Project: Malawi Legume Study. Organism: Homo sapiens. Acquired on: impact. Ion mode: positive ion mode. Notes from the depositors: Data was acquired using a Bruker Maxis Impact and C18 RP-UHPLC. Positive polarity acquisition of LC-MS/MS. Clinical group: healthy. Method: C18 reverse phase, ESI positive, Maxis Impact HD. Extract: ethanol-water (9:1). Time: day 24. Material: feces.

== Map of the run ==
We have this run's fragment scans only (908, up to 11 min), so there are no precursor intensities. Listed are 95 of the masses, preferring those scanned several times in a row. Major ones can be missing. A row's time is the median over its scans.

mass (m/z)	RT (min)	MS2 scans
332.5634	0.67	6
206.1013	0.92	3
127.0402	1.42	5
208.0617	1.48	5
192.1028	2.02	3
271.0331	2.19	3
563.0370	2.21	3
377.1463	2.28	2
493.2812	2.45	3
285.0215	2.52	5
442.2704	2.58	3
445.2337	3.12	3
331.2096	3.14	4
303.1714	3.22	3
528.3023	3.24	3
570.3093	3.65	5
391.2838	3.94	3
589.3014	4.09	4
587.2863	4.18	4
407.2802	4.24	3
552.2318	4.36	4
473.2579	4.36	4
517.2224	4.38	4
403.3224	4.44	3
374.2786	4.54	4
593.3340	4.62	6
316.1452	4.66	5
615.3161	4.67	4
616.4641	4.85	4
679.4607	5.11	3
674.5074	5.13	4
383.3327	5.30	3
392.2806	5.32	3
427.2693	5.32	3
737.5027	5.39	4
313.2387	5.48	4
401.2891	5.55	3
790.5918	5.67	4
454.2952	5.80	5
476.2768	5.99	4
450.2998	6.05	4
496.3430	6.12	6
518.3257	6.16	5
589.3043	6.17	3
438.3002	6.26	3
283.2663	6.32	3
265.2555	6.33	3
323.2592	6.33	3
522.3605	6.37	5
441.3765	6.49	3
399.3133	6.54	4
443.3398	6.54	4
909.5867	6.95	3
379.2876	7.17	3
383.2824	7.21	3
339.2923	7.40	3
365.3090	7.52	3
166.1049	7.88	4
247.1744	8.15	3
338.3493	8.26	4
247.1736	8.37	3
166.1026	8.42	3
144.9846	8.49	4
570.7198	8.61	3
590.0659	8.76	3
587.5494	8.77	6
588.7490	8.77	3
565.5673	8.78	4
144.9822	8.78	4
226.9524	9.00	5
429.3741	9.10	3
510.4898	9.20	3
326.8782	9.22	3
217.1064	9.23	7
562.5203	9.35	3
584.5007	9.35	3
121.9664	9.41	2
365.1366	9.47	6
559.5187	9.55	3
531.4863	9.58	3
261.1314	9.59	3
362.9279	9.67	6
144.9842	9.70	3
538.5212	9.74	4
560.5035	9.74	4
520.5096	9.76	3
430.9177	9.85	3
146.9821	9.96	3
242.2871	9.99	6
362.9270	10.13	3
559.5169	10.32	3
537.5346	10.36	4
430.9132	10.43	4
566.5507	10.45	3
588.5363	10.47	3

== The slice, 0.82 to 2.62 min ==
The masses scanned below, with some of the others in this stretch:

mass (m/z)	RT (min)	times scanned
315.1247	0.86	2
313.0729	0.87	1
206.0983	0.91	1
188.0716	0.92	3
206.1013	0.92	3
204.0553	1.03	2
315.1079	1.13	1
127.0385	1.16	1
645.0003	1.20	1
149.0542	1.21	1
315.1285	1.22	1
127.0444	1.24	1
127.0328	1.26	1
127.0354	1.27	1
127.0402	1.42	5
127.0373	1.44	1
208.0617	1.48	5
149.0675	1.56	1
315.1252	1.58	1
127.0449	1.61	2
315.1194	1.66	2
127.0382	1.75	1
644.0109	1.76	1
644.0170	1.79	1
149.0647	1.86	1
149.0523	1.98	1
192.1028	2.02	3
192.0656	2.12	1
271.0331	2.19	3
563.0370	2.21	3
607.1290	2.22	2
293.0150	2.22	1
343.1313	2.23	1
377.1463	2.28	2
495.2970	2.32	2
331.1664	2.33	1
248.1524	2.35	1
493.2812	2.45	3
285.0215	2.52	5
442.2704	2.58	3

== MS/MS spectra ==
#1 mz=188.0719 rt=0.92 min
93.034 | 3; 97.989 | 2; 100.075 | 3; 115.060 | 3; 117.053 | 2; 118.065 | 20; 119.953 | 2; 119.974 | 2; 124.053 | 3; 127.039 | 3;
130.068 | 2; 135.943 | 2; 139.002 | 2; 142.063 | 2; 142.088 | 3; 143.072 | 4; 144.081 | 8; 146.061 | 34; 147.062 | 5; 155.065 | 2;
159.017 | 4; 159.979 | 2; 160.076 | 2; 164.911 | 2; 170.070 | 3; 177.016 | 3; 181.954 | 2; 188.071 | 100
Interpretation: Fragments: 146.061 C9H8NO+, 118.065 C8H8N+. Ion formula C11H10NO2+; adduct and structure open.

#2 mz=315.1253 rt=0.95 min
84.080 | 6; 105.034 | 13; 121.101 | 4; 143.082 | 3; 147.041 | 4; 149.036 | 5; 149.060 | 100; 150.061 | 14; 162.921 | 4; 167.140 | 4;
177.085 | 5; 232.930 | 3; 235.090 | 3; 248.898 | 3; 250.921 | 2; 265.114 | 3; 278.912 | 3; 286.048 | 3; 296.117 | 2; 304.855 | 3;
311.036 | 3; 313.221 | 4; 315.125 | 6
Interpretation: Assigned product ions: 149.060 C9H9O2+, 105.034 C7H5O+. Likely Diethylene glycol dibenzoate, O=C(OCCOCCOC(=O)c1ccccc1)c1ccccc1 (C18H18O5, [M+H]+).
Possible structures for C18H18O5 [M+H]+ (probability): Diethylene glycol dibenzoate, O=C(OCCOCCOC(=O)c1ccccc1)c1ccccc1 0.85; other 0.15

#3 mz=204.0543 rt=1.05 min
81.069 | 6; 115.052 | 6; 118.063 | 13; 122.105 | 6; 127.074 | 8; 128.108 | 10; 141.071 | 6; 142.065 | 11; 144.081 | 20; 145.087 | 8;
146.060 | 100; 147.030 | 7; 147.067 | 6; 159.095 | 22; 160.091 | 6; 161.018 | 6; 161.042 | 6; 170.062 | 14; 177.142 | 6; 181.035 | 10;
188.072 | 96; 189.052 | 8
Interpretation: Reads as calcium adduct ion (CaC6H14NO4+).

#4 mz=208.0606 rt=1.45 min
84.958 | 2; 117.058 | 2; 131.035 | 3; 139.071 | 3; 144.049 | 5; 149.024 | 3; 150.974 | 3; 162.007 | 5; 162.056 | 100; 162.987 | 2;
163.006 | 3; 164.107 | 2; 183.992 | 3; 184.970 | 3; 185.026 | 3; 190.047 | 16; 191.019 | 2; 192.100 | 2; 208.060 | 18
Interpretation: Likely formula C10H9NO4 ([M+H]+, ion C10H10NO4+). This scan alone may not settle the call.

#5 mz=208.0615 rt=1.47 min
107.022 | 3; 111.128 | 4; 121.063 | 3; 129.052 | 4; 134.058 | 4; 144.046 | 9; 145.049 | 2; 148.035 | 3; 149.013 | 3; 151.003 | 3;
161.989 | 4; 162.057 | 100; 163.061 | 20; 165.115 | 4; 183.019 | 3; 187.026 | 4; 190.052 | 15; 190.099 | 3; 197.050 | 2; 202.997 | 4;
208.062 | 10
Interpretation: Ion formula C10H10NO4+; adduct and structure open. This scan alone may not settle the call.

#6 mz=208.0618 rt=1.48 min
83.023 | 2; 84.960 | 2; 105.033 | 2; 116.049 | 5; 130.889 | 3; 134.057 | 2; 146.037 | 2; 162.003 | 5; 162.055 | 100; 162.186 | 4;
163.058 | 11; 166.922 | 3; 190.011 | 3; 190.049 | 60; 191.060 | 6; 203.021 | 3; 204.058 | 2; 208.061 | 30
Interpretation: Assigned ions: 190.049 C10H8NO3+, 162.055 C9H8NO2+, 116.049 C8H6N+. Likely formula C10H9NO4 ([M+H]+, ion C10H10NO4+).
Possible structures for C10H9NO4 [M+H]+ (probability): 2-(6-hydroxy-2-oxo-1,3-dihydroindol-3-yl)acetic acid, O=C(O)CC1C(=O)Nc2cc(O)ccc21 0.08; 2-(7-hydroxy-2-oxo-1,3-dihydroindol-3-yl)acetic acid, O=C(O)CC1C(=O)Nc2c(O)cccc21 0.07; 2-(5-hydroxy-2-oxo-1,3-dihydroindol-3-yl)acetic acid, O=C(O)CC1C(=O)Nc2ccc(O)cc21 (in silico) 0.05; other 0.80

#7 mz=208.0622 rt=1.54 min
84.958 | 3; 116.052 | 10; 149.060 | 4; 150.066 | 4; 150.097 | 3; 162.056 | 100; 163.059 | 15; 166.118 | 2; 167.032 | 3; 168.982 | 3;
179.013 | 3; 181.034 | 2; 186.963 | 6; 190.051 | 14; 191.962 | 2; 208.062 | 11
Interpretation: Ion formula C10H10NO4+; adduct and structure open. This scan alone may not settle the call.

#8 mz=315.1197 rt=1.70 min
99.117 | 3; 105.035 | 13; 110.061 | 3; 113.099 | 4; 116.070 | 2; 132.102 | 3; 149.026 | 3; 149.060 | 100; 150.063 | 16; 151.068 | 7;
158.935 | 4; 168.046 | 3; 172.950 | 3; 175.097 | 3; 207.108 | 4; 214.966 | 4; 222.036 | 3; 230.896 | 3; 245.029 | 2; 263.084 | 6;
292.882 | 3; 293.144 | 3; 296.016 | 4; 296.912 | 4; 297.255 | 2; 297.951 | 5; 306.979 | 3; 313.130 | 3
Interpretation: Formula candidates: C13H19N2O7+, score 0.09.

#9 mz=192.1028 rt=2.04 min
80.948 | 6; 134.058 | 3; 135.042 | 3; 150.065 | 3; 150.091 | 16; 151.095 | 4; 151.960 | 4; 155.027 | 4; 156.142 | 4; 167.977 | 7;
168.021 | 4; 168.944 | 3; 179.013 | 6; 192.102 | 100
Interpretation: Ion formula probably C11H14NO2+.

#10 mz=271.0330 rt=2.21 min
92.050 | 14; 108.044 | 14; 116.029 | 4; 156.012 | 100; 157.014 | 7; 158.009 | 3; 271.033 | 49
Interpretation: Assigned product ions: 156.012 C6H6NO2S+, 108.044 C6H6NO+. [M+H]+, C9H10N4O2S2, Cc1nnc(NS(=O)(=O)c2ccc(N)cc2)s1, sulfamethizole [level 2]

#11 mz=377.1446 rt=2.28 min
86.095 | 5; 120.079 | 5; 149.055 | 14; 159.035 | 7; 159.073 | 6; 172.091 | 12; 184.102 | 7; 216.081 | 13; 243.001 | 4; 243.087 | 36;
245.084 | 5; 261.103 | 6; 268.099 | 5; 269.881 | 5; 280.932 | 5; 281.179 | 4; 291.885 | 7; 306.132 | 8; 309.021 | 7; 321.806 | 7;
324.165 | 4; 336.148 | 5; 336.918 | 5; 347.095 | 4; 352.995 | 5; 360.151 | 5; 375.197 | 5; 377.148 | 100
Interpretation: Ion formula probably C17H21N4O6+. This scan alone may not settle the call.

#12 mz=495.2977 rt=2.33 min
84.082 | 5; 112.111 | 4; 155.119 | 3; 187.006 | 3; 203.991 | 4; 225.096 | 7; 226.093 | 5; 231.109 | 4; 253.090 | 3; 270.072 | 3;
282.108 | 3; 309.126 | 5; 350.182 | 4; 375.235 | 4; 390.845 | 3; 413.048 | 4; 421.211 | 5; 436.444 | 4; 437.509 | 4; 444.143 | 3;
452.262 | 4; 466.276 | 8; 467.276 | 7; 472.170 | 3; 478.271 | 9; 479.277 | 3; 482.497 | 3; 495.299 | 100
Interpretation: Ion formula probably C28H39N4O4+. This scan alone may not settle the call.

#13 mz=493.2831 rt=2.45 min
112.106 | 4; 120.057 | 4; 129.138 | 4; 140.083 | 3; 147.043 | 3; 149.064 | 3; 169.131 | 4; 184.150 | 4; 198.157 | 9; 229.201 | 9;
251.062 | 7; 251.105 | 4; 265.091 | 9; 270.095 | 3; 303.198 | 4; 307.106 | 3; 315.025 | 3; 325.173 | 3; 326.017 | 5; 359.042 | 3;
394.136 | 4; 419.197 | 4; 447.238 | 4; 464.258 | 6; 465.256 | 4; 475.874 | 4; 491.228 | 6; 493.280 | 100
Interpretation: Ion formula C28H37N4O4+; adduct and structure open. This scan alone may not settle the call.

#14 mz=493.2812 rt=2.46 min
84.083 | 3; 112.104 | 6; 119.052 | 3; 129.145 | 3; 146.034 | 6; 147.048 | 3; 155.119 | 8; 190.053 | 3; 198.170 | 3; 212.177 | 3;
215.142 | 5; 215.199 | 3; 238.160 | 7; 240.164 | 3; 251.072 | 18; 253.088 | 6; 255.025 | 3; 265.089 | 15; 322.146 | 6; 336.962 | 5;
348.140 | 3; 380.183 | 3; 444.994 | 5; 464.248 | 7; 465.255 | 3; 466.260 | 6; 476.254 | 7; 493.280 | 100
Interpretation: Tentatively O=C1C2c3cc(ccc3OC2c2ccc(O)cc2)C2CC(O)=NCCCN1CCCCNCCCN2 or a related isomer (C28H36N4O4, [M+H]+). This scan alone may not settle the call.
Possible structures for C28H36N4O4 [M+H]+ (probability): O=C1C2c3cc(ccc3OC2c2ccc(O)cc2)C2CC(O)=NCCCN1CCCCNCCCN2 0.38; O=C1CC2NCCCNCCCCN(CCCN1)C(=O)C1c3c(cccc32)OC1c1ccc(O)cc1 0.11; O=C1CC2NCCCNCCCCN(CCCN1)C(=O)C=Cc1ccc(O)c(c1)Oc1ccc2cc1 0.05; other 0.46

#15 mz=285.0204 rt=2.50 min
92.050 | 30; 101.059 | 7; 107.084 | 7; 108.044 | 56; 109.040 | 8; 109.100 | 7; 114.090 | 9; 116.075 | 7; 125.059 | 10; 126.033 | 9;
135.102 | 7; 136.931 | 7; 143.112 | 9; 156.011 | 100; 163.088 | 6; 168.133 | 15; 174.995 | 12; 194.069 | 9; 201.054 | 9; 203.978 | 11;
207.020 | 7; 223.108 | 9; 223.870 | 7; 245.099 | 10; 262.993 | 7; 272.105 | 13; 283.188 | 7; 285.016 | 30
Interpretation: Assigned ions: 156.011 C6H6NO2S+, 108.044 C6H6NO+, 92.050 C6H6N+. Tentatively Sulfachloropyridazine, Nc1ccc(S(=O)(=O)Nc2ccc(Cl)nn2)cc1 (C10H9ClN4O2S, [M+H]+).
Possible structures for C10H9ClN4O2S [M+H]+ (probability): Sulfachloropyridazine, Nc1ccc(S(=O)(=O)Nc2ccc(Cl)nn2)cc1 0.56; Sulfaclozine, Nc1ccc(S(=O)(=O)Nc2cncc(Cl)n2)cc1 0.30; sulfachlorpyrazine, Nc1ccc(S(=O)(=O)Nc2cnc(Cl)cn2)cc1 0.04; 4-amino-N-(3-chloropyrazin-2-yl)benzenesulfonamide, Nc1ccc(S(=O)(=O)Nc2nccnc2Cl)cc1 0.03; other 0.07

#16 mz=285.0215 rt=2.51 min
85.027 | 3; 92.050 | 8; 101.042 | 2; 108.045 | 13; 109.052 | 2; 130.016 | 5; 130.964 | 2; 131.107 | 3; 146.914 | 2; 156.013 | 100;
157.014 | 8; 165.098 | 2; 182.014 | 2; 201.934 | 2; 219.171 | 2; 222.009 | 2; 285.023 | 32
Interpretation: Likely Sulfachloropyridazine, Nc1ccc(S(=O)(=O)Nc2ccc(Cl)nn2)cc1 (C10H9ClN4O2S, [M+H]+).
Possible structures for C10H9ClN4O2S [M+H]+ (probability): Sulfachloropyridazine, Nc1ccc(S(=O)(=O)Nc2ccc(Cl)nn2)cc1 0.87; Sulfaclozine, Nc1ccc(S(=O)(=O)Nc2cncc(Cl)n2)cc1 0.04; other 0.09

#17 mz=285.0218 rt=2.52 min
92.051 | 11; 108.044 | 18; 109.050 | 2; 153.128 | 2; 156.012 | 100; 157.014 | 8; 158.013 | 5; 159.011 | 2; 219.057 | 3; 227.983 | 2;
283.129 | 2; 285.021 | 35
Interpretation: Peaks explained: 156.012 C6H6NO2S+, 108.044 C6H6NO+. Likely Sulfachloropyridazine, Nc1ccc(S(=O)(=O)Nc2ccc(Cl)nn2)cc1 (C10H9ClN4O2S, [M+H]+). Class: Benzene and substituted derivatives.
Possible structures for C10H9ClN4O2S [M+H]+ (probability): Sulfachloropyridazine, Nc1ccc(S(=O)(=O)Nc2ccc(Cl)nn2)cc1 0.88; Sulfaclozine, Nc1ccc(S(=O)(=O)Nc2cncc(Cl)n2)cc1 0.04; other 0.08

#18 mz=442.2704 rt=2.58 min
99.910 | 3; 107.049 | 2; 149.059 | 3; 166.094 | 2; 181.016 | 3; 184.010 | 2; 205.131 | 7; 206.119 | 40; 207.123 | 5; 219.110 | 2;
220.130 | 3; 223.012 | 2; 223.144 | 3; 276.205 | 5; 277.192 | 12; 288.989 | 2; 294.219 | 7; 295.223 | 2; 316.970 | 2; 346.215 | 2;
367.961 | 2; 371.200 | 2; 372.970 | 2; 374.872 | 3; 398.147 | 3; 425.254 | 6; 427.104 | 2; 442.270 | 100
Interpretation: Assigned product ions: 277.192 C16H25N2O2+, 206.119 C12H16NO2+. Ion formula probably C25H36N3O4+.

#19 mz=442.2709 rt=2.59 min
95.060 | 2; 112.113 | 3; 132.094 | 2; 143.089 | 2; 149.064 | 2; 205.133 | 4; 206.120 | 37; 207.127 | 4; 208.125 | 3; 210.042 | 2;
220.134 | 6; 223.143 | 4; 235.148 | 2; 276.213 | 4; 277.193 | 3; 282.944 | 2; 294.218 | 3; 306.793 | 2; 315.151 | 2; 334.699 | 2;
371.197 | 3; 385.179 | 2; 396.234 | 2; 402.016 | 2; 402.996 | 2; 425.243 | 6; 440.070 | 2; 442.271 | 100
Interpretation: Ion formula probably C25H36N3O4+.

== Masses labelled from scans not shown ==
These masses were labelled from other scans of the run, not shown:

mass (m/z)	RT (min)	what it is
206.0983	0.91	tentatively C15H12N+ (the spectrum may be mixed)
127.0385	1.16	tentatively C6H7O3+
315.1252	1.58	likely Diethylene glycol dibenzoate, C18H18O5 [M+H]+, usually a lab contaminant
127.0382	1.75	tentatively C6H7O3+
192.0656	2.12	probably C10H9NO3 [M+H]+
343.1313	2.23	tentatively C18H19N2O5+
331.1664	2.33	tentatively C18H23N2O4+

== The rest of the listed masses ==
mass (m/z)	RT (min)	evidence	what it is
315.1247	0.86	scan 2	likely Diethylene glycol dibenzoate, C18H18O5 [M+H]+, usually a lab contaminant
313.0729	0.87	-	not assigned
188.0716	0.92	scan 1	C11H10NO2+
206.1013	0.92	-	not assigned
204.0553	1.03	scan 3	probably a calcium adduct ion
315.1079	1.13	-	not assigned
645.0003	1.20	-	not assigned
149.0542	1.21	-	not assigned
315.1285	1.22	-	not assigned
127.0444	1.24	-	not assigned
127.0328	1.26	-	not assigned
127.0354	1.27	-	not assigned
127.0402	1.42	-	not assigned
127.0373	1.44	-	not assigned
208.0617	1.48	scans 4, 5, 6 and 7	probably C10H9NO4 [M+H]+
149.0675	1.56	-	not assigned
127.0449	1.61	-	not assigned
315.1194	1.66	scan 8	not assigned
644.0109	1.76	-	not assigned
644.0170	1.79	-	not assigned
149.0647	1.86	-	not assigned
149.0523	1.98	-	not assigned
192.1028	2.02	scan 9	tentatively C11H14NO2+
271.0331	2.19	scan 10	putatively sulfamethizole, C9H10N4O2S2 [M+H]+, often an added standard
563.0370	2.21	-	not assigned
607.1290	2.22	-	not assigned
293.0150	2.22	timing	probably [M+Na]+ of the molecule that gives 271.0331 (putatively sulfamethizole), often an added standard
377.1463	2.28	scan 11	tentatively C17H21N4O6+
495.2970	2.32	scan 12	tentatively C28H39N4O4+
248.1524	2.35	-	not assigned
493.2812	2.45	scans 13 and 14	tentatively O=C1C2c3cc(ccc3OC2c2ccc(O)cc2)C2CC(O)=NCCCN1CCCCNCCCN2 or an isomer, C28H36N4O4 [M+H]+
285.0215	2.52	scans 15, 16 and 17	likely Sulfachloropyridazine, C10H9ClN4O2S [M+H]+, often an added standard
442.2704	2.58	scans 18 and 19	tentatively C25H36N3O4+

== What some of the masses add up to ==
- At 2.19 min, 2 masses probably come from one molecule, putatively sulfamethizole (C9H10N4O2S2), often an added standard: 271.0331 [M+H]+ and 293.0150 [M+Na]+.